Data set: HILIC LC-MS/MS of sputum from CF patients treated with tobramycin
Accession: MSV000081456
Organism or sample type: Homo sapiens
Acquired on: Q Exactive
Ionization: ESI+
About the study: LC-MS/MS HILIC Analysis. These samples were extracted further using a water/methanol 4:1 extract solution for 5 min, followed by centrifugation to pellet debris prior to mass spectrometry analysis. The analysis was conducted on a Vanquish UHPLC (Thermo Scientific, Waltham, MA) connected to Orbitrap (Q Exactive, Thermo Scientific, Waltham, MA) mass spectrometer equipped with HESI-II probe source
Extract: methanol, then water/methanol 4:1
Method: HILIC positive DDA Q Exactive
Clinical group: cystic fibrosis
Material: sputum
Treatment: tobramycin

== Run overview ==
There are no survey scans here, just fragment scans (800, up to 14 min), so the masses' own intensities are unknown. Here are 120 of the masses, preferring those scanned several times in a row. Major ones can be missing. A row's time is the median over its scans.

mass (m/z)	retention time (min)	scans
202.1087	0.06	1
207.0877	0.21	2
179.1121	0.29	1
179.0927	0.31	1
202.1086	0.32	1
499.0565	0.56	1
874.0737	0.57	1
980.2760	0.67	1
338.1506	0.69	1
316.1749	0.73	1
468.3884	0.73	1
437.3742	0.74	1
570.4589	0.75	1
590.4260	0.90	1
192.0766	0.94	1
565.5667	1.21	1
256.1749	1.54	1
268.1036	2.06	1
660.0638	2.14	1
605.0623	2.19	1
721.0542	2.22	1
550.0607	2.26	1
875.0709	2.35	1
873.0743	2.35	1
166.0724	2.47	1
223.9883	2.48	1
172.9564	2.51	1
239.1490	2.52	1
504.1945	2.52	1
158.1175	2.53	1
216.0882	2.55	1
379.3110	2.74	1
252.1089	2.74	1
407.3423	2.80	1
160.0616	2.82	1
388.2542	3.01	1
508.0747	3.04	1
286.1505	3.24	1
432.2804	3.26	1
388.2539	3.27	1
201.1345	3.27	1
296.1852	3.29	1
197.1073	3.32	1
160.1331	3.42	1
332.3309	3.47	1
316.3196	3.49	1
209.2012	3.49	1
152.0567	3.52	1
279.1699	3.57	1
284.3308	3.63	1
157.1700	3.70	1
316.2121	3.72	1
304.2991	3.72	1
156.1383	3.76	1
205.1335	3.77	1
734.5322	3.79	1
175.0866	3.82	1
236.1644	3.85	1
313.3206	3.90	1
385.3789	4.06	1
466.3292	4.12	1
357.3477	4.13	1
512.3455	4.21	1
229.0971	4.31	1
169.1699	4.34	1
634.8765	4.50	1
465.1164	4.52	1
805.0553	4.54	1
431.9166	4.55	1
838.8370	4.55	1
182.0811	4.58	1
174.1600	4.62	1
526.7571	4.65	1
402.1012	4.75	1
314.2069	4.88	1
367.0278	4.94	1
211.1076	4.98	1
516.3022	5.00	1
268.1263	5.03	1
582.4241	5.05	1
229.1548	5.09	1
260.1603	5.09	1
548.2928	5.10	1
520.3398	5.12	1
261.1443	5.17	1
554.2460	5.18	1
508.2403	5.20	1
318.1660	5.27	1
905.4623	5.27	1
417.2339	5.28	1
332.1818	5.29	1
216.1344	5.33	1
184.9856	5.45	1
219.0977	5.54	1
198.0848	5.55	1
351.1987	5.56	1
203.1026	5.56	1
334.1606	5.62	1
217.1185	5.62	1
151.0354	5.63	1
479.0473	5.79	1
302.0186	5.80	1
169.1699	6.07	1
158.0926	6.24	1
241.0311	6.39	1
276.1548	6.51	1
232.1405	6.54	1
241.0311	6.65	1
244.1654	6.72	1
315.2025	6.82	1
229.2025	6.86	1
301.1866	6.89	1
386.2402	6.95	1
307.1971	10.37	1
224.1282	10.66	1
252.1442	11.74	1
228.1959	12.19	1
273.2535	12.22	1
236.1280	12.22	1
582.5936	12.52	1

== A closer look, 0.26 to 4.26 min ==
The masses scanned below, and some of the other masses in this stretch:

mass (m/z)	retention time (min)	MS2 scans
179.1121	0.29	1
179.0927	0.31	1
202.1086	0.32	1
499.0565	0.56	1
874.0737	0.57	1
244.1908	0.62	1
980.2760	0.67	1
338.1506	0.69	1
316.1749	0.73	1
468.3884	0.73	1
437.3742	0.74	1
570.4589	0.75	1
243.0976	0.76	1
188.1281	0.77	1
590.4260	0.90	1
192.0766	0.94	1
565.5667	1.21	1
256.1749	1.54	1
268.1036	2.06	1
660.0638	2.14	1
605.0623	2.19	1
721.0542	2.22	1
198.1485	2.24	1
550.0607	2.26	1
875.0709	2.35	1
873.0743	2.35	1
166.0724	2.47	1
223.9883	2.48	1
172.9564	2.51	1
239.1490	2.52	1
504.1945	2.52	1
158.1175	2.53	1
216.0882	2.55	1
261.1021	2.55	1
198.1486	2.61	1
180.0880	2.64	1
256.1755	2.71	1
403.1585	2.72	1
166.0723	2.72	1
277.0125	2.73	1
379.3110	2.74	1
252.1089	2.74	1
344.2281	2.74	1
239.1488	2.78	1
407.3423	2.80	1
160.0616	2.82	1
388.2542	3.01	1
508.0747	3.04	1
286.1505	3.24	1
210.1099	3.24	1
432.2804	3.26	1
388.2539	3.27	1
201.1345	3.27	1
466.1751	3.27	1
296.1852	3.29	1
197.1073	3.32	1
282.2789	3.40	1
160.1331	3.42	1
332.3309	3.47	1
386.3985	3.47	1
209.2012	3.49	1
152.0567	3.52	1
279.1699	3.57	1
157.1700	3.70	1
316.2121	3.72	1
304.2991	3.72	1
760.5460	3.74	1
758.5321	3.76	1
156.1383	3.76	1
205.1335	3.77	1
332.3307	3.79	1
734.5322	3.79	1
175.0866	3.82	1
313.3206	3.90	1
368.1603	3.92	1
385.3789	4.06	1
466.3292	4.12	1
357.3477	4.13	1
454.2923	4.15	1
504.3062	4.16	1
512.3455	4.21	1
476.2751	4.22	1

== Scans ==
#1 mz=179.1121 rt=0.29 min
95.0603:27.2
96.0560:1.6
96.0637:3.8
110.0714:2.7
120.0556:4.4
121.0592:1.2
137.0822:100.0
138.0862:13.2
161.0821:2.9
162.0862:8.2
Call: C8H12N5+; most likely C8H11N5 as [M+H]+. No structure assigned. What was isolated is the M+1 isotope of that ion.

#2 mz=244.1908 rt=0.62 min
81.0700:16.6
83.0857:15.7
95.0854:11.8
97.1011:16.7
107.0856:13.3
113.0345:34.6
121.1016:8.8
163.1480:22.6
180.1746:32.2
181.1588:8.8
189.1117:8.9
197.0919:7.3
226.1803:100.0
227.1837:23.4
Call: Tentatively N-Undecanoylglycine, CCCCCCCCCCC(=O)NCC(=O)O or a related isomer (C13H25NO3, [M+H]+).
Annotated peaks:
  226.1803 = C13H24NO2+ (loss of H2O)
  181.1588 = C12H21O+ (loss of CH5NO2)
  180.1746 = C12H22N+ (loss of CH2O2 + H2O)
  163.1480 = C12H19+
  121.1016 = C9H13+
  107.0856 = C8H11+
  97.1011 = C7H13+
  95.0854 = C7H11+
  83.0857 = C6H11+
  81.0700 = C6H9+

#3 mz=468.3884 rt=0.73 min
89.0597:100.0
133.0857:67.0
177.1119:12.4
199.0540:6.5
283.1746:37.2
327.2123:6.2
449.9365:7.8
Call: C24H54NO7+; most likely C24H50O7 as [M+NH4]+. No structure assigned.
Candidates for C24H50O7 [M+NH4]+, with the chance of each:
  Hexaethylene glycol monododecyl ether, CCCCCCCCCCCCOCCOCCOCCOCCOCCOCCO, p=0.15
  CCCCCCCCCCC(C)OCCOCCOCCOCCOCCOCCO (in silico), p=0.05
  CCCCCCCC(CCCC)OCCOCCOCCOCCOCCOCCO, p=0.04
  other, p=0.76
Annotated peaks:
  283.1746 = C12H27O7+

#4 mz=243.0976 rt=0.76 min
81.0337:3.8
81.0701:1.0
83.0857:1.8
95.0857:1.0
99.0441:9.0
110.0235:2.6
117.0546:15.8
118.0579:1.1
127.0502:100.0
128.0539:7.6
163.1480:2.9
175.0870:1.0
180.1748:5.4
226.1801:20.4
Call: Likely Thymidine, Cc1cn(C2CC(O)C(CO)O2)c(=O)[nH]c1=O (C10H14N2O5, [M+H]+). Likely class: Pyrimidine nucleosides.
Candidates for C10H14N2O5 [M+H]+, with the chance of each:
  Thymidine, Cc1cn(C2CC(O)C(CO)O2)c(=O)[nH]c1=O, p=0.84
  CC=C1C(=O)NC(=O)N1C1CC(O)C(CO)O1, p=0.04
  other, p=0.12
Annotated peaks:
  127.0502 = C5H7N2O2+ (*n1cc(C)c(=O)[nH]c1=O)
  117.0546 = C5H9O3+ (*C1CC(O)C(CO)O1)
  99.0441 = C5H7O2+

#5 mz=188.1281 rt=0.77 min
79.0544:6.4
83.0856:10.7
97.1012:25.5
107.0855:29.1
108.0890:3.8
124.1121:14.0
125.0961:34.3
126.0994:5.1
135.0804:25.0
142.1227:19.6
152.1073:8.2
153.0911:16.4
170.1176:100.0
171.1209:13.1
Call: [M+H]+ of C9H17NO3; best candidate, uncertain: 9-amino-9-oxononanoic acid, NC(=O)CCCCCCCC(=O)O.
Candidates for C9H17NO3 [M+H]+, with the chance of each:
  9-amino-9-oxononanoic acid, NC(=O)CCCCCCCC(=O)O, p=0.53
  8-amino-7-oxononanoic acid, CC(N)C(=O)CCCCCC(=O)O, p=0.07
  8-amino-2-methyl-8-oxooctanoic acid, CC(CCCCCC(N)=O)C(=O)O, p=0.05
  other, p=0.35
Annotated peaks:
  170.1176 = C9H16NO2+ (loss of H2O)
  153.0911 = C9H13O2+ (loss of H2O + NH3)
  152.1073 = C9H14NO+ (loss of 2 H2O)
  142.1227 = C8H16NO+ (loss of CH2O2)
  135.0804 = C9H11O+ (loss of 2 H2O + NH3)
  125.0961 = C8H13O+ (loss of CH5NO2)
  124.1121 = C8H14N+ (loss of CH2O2 + H2O)
  107.0855 = C8H11+
  97.1012 = C7H13+ (loss of C2H5NO3)
  83.0856 = C6H11+
  79.0544 = C6H7+

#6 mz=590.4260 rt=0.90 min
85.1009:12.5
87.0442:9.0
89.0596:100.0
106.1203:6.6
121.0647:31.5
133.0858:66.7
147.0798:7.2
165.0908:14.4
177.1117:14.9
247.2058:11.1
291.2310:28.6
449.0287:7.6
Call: Tentatively CCCCCCCCCc1ccc(OCCOCCOCCOCCOCCOCCOCCOCCO)cc1 or a related isomer (C31H56O9, [M+NH4]+).
Candidates for C31H56O9 [M+NH4]+, with the chance of each:
  CCCCCCCCCc1ccc(OCCOCCOCCOCCOCCOCCOCCOCCO)cc1, p=0.30
  CCCCCCC(C)(C)c1ccc(OCCOCCOCCOCCOCCOCCOCCOCCO)cc1, p=0.20
  other, p=0.50
Annotated peaks:
  291.2310 = C19H31O2+
  247.2058 = C17H27O+
  165.0908 = C10H13O2+
  147.0798 = C10H11O+
  121.0647 = C8H9O+
  87.0442 = C4H7O2+
  85.1009 = C6H13+

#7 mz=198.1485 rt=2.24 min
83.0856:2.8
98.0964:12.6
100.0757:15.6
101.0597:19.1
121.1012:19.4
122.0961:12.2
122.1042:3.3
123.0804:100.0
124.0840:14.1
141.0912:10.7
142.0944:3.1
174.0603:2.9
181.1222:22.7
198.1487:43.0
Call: C11H20NO2+; most likely C11H19NO2 as [M+H]+. No structure assigned.
Annotated peaks:
  198.1487 = C11H20NO2+ (precursor)
  181.1222 = C11H17O2+ (loss of NH3)
  141.0912 = C8H13O2+ (loss of C3H7N)
  123.0804 = C8H11O+ (loss of C3H9NO)
  122.0961 = C8H12N+ (loss of C3H8O2)
  121.1012 = C9H13+ (loss of C2H7NO2)
  101.0597 = C5H9O2+ (loss of C6H11N)
  100.0757 = C5H10NO+ (loss of C6H10O)
  98.0964 = C6H12N+

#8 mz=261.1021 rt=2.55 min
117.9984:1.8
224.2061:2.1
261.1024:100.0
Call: Tentative composition C17H13N2O+. A better scan would help confirm this.

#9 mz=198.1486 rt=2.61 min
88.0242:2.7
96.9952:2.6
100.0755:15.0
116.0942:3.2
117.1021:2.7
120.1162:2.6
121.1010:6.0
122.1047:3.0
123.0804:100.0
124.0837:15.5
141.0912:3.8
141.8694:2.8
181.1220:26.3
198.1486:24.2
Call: C11H20NO2+; most likely C11H19NO2 as [M+H]+. No structure assigned.
Annotated peaks:
  198.1486 = C11H20NO2+ (precursor)
  181.1220 = C11H17O2+ (loss of NH3)
  123.0804 = C8H11O+ (loss of C3H9NO)
  121.1010 = C9H13+ (loss of C2H7NO2)
  100.0755 = C5H10NO+ (loss of C6H10O)

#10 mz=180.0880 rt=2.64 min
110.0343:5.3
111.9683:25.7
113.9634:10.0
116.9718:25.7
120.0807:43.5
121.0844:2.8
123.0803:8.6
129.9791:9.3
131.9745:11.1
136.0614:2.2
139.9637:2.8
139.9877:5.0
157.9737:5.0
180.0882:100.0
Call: Fragments with one fitting formula: 123.0803 C8H11O+, 120.0807 C8H10N+, 110.0343 C4H4N3O+. Commonly read as 120.0807 (phenylalanine immonium), though other structures fit. No formula scored well. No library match.

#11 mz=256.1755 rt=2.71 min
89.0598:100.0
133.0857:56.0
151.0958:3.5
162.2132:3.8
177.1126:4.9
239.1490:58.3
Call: [M+NH4]+ of C10H22O6; probably pentaethylene glycol, OCCOCCOCCOCCOCCO or a near isomer.
Candidates for C10H22O6 [M+NH4]+, with the chance of each:
  pentaethylene glycol, OCCOCCOCCOCCOCCO, p=0.46
  other, p=0.54
Annotated peaks:
  239.1490 = C10H23O6+ (loss of NH3)
  177.1126 = C8H17O4+
  133.0857 = C6H13O3+
  89.0598 = C4H9O2+

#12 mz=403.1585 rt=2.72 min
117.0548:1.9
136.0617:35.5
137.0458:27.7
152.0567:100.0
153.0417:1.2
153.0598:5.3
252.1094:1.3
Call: Fragments with one fitting formula: 137.0458 C5H5N4O+, 136.0617 C5H6N5+. Commonly read as 136.0617 (protonated adenine), though other structures fit. No formula scored well. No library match.

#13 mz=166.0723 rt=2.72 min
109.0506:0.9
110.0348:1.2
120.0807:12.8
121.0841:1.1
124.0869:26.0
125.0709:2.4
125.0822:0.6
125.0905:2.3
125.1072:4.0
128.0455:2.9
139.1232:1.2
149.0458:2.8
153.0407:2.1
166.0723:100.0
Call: Tentative composition C6H8N5O+.

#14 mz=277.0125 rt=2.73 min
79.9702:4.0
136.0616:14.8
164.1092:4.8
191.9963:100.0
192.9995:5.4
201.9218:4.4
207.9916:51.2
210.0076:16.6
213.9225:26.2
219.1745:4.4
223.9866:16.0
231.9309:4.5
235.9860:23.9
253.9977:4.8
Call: Candidate ion formulas, none certain: C8H9N2O7S+ 0.25. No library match.

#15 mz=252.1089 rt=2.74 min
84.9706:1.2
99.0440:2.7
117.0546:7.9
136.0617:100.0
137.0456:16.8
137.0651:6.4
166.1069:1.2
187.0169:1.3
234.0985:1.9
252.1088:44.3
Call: [M+H]+ of C10H13N5O3; best candidate, uncertain: Deoxyadenosine, Nc1ncnc2c1ncn2C1CC(O)C(CO)O1.
Candidates for C10H13N5O3 [M+H]+, with the chance of each:
  Deoxyadenosine, Nc1ncnc2c1ncn2C1CC(O)C(CO)O1, p=0.54
  5'-deoxyadenosine, CC1OC(n2cnc3c(N)ncnc32)C(O)C1O, p=0.04
  cordycepin, Nc1ncnc2c1ncn2C1OC(CO)CC1O, p=0.04
  other, p=0.38
Annotated peaks:
  252.1088 = C10H14N5O3+ (precursor)
  137.0456 = C5H5N4O+
  136.0617 = C5H6N5+
  117.0546 = C5H9O3+

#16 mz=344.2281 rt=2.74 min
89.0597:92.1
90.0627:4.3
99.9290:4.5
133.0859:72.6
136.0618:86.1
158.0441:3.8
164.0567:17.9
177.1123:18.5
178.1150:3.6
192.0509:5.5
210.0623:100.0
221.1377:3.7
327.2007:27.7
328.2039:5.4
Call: Ion formula C14H34NO8+; adduct and structure open. Likely class: Organooxygen compounds.
Annotated peaks:
  327.2007 = C14H31O8+ (loss of NH3)
  177.1123 = C8H17O4+
  133.0859 = C6H13O3+
  89.0597 = C4H9O2+

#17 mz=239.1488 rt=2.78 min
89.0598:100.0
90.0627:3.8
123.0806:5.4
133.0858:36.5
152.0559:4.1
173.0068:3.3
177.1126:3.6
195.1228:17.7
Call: Elutes with scan 11, and the two masses fit one molecule, C10H22O6, as [M+NH4]+ there and [M+H]+ here. [M+H]+ of C10H22O6; probably pentaethylene glycol, OCCOCCOCCOCCOCCO or a near isomer.
Candidates for C10H22O6 [M+H]+, with the chance of each:
  pentaethylene glycol, OCCOCCOCCOCCOCCO, p=0.46
  other, p=0.54
Annotated peaks:
  195.1228 = C8H19O5+ (loss of C2H4O)
  133.0858 = C6H13O3+
  123.0806 = C8H11O+
  89.0598 = C4H9O2+

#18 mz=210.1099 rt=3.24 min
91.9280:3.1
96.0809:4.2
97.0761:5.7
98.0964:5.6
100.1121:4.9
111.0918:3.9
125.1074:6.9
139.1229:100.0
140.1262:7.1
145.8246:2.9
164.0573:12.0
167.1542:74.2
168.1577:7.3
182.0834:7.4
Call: Fragments with one fitting formula: 98.0964 C6H12N+. No formula scored well. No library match.

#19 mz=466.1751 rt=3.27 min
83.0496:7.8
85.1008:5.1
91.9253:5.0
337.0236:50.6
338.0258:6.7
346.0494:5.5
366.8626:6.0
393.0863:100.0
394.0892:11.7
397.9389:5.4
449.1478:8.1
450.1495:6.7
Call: Fragments with one fitting formula: 85.1008 C6H13+, 83.0496 C5H7O+. No formula scored well. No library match.

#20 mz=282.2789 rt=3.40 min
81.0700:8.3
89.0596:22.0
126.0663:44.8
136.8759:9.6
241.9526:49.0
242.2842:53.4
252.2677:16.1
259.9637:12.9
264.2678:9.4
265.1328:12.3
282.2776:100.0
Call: Ion formula C18H36NO+; adduct and structure open. A better scan would help confirm this.

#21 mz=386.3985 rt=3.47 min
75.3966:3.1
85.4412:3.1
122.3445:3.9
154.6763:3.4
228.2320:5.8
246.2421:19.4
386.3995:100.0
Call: Ion formula C24H52NO2+; adduct and structure open.
Annotated peaks:
  386.3995 = C24H52NO2+ (precursor)
  246.2421 = C14H32NO2+
  228.2320 = C14H30NO+

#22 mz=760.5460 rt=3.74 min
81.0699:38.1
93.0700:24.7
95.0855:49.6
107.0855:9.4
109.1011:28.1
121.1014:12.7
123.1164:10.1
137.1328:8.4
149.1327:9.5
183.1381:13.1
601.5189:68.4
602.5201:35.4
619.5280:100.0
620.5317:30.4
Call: Losses from the precursor: C2H8NO4P to 619.5280. Fragments with one fitting formula: 149.1327 C11H17+, 137.1328 C10H17+, 123.1164 C9H15+, 121.1014 C9H13+, 109.1011 C8H13+, 107.0855 C8H11+, 95.0855 C7H11+, 93.0700 C7H9+, 81.0699 C6H9+. No formula scored well. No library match. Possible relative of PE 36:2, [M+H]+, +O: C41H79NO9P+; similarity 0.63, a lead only.

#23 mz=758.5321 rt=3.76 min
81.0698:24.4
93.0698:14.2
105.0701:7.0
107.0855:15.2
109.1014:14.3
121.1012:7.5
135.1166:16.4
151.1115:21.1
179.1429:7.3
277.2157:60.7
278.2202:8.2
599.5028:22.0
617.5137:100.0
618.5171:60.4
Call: Tentative composition C41H77NO9P+.
Annotated peaks:
  617.5137 = C39H69O5+
  599.5028 = C39H67O4+
  277.2157 = C18H29O2+
  179.1429 = C12H19O+
  151.1115 = C10H15O+
  135.1166 = C10H15+
  121.1012 = C9H13+
  109.1014 = C8H13+
  107.0855 = C8H11+
  105.0701 = C8H9+
  93.0698 = C7H9+
  81.0698 = C6H9+

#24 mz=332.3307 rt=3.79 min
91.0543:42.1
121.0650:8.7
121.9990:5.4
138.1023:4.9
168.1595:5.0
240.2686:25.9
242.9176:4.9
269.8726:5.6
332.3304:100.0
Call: Tentatively Benzyl-dimethyl-tetradecylammonium, CCCCCCCCCCCCCC[N+](C)(C)Cc1ccccc1 or a related isomer (C23H42N, [M]+).
Annotated peaks:
  332.3304 = C23H42N+ (precursor)
  240.2686 = C16H34N+ (loss of C7H8)
  91.0543 = C7H7+

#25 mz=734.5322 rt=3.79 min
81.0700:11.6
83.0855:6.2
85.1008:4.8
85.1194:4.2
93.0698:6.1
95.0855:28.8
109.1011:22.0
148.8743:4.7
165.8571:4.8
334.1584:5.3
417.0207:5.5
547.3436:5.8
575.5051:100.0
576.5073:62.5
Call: Tentative composition C39H77NO9P+.
Annotated peaks:
  575.5051 = C37H67O4+
  109.1011 = C8H13+
  95.0855 = C7H11+
  93.0698 = C7H9+
  85.1008 = C6H13+
  83.0855 = C6H11+
  81.0700 = C6H9+

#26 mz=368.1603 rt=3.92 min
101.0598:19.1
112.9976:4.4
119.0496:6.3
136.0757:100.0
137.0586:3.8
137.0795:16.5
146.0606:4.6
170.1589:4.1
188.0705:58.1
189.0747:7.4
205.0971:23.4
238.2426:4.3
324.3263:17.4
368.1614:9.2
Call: [M+H]+ of C20H21N3O4; probably YW dipeptide, NC(Cc1ccc(O)cc1)C(=O)NC(Cc1c[nH]c2ccccc12)C(=O)O or a near isomer. Likely class: Carboxylic acids and derivatives.
Annotated peaks:
  368.1614 = C20H22N3O4+ (precursor)
  205.0971 = C11H13N2O2+
  188.0705 = C11H10NO2+
  146.0606 = C9H8NO+
  136.0757 = C8H10NO+
  119.0496 = C8H7O+
  112.9976 = C3HN2O3+
  101.0598 = C5H9O2+

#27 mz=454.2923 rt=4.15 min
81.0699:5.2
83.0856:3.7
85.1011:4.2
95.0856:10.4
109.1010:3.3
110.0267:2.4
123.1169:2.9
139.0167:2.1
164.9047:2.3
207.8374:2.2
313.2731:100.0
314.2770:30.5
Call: Lipid: LPE 16:0 (C21H44NO7P, [M+H]+).
Annotated peaks:
  313.2731 = C19H37O3+
  95.0856 = C7H11+
  85.1011 = C6H13+
  81.0699 = C6H9+

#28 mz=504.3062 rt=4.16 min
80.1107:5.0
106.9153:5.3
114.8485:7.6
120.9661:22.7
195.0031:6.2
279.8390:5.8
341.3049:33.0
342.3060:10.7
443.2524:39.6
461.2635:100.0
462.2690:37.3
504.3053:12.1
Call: A weak lead: LPE 18:0, C23H48NO7P, [M+Na]+.
Annotated peaks:
  504.3053 = C23H48NNaO7P+ (precursor)
  461.2635 = C21H43NaO7P+ (loss of C2H5N)
  443.2524 = C21H41NaO6P+ (loss of C2H7NO)
  341.3049 = C21H41O3+
  195.0031 = C3H9NaO6P+

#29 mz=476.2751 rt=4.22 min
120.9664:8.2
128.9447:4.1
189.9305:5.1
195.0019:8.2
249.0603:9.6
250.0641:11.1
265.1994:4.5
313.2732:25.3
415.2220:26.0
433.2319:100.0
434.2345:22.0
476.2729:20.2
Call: Elutes with scan 27, and the two masses fit one molecule, C21H44NO7P, as [M+H]+ there and [M+Na]+ here. A weak lead: LPE 16:0, C21H44NO7P, [M+Na]+.
Annotated peaks:
  476.2729 = C21H44NNaO7P+ (precursor)
  433.2319 = C19H39NaO7P+ (loss of C2H5N)
  415.2220 = C19H37NaO6P+ (loss of C2H7NO)
  313.2732 = C19H37O3+
  195.0019 = C3H9NaO6P+

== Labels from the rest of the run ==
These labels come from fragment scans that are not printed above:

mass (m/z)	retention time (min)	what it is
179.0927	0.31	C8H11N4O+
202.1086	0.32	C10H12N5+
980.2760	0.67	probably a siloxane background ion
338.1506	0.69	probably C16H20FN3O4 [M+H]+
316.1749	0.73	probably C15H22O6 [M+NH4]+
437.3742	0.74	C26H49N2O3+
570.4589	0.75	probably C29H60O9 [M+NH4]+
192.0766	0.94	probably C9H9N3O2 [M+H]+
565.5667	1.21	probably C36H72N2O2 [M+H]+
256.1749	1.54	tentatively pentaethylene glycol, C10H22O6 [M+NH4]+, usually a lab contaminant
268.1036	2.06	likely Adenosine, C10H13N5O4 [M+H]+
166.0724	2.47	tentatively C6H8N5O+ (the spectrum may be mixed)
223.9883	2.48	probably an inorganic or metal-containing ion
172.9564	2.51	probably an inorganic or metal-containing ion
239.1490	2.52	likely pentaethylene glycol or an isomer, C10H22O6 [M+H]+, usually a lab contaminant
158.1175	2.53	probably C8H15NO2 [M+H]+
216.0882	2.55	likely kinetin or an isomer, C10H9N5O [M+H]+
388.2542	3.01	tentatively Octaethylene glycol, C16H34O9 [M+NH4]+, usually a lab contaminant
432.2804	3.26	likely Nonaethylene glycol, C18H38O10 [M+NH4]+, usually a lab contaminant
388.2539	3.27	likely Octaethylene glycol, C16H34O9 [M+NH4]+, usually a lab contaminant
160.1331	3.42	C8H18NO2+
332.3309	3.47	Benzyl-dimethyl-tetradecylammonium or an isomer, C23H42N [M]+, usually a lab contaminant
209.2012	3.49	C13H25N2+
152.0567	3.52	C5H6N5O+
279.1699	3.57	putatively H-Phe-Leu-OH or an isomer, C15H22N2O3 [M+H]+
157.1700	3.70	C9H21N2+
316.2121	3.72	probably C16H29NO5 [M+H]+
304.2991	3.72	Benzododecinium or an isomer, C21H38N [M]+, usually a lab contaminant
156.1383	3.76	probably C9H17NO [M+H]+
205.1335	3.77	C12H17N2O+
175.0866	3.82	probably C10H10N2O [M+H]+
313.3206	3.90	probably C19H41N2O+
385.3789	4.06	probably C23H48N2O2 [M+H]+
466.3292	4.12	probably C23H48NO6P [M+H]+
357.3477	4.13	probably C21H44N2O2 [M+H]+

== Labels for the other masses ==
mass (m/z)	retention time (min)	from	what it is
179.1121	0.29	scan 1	perhaps an isotope peak of C8H12N5+
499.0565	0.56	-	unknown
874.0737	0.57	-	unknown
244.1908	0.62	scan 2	tentatively N-Undecanoylglycine or an isomer, C13H25NO3 [M+H]+
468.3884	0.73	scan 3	probably C24H50O7 [M+NH4]+
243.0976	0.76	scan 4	likely Thymidine, C10H14N2O5 [M+H]+
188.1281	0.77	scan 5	tentatively 9-amino-9-oxononanoic acid, C9H17NO3 [M+H]+
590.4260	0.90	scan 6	tentatively CCCCCCCCCc1ccc(OCCOCCOCCOCCOCCOCCOCCOCCO)cc1 or an isomer, C31H56O9 [M+NH4]+, usually a lab contaminant
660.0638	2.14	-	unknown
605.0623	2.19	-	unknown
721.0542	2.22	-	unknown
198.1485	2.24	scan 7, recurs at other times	probably C11H19NO2 [M+H]+ (perhaps background, or a peak's tail)
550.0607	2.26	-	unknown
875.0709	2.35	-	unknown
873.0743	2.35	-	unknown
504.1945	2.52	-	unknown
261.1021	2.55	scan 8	tentatively C17H13N2O+
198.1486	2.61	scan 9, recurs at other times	probably C11H19NO2 [M+H]+ (perhaps background, or a peak's tail)
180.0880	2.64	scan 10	unknown
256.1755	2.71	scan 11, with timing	probably [M+NH4]+ of the molecule that gives 239.1488 (likely pentaethylene glycol or an isomer), usually a lab contaminant
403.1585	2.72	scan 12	unknown
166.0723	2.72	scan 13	tentatively C6H8N5O+
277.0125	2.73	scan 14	unknown
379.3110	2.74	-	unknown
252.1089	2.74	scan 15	tentatively Deoxyadenosine, C10H13N5O3 [M+H]+
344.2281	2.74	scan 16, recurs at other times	C14H34NO8+ (perhaps background, or a peak's tail)
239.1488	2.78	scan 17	likely pentaethylene glycol or an isomer, C10H22O6 [M+H]+, usually a lab contaminant
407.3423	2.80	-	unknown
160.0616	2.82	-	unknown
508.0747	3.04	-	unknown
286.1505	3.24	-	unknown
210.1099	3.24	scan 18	unknown
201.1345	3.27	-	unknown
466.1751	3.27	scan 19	unknown
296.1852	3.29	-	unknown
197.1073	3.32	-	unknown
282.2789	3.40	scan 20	probably C18H36NO+
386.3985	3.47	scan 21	C24H52NO2+
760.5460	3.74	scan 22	unknown
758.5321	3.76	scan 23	tentatively C41H77NO9P+
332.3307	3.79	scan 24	tentatively Benzyl-dimethyl-tetradecylammonium or an isomer, C23H42N [M]+, usually a lab contaminant
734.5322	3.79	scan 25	tentatively C39H77NO9P+
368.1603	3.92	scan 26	likely YW dipeptide or an isomer, C20H21N3O4 [M+H]+
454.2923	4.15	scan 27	LPE 16:0, C21H44NO7P [M+H]+
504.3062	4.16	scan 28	tentatively LPE 18:0, C23H48NO7P [M+Na]+
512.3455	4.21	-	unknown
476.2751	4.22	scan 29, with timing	probably [M+Na]+ of the molecule that gives 454.2923 (LPE 16:0)

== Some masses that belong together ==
- At 2.78 min, 2 masses probably come from one molecule, likely pentaethylene glycol or an isomer (C10H22O6), usually a lab contaminant: 239.1488 [M+H]+ and 256.1755 [M+NH4]+.
- At 4.15 min, 2 masses probably come from one molecule, LPE 16:0 (C21H44NO7P): 454.2923 [M+H]+ and 476.2751 [M+Na]+.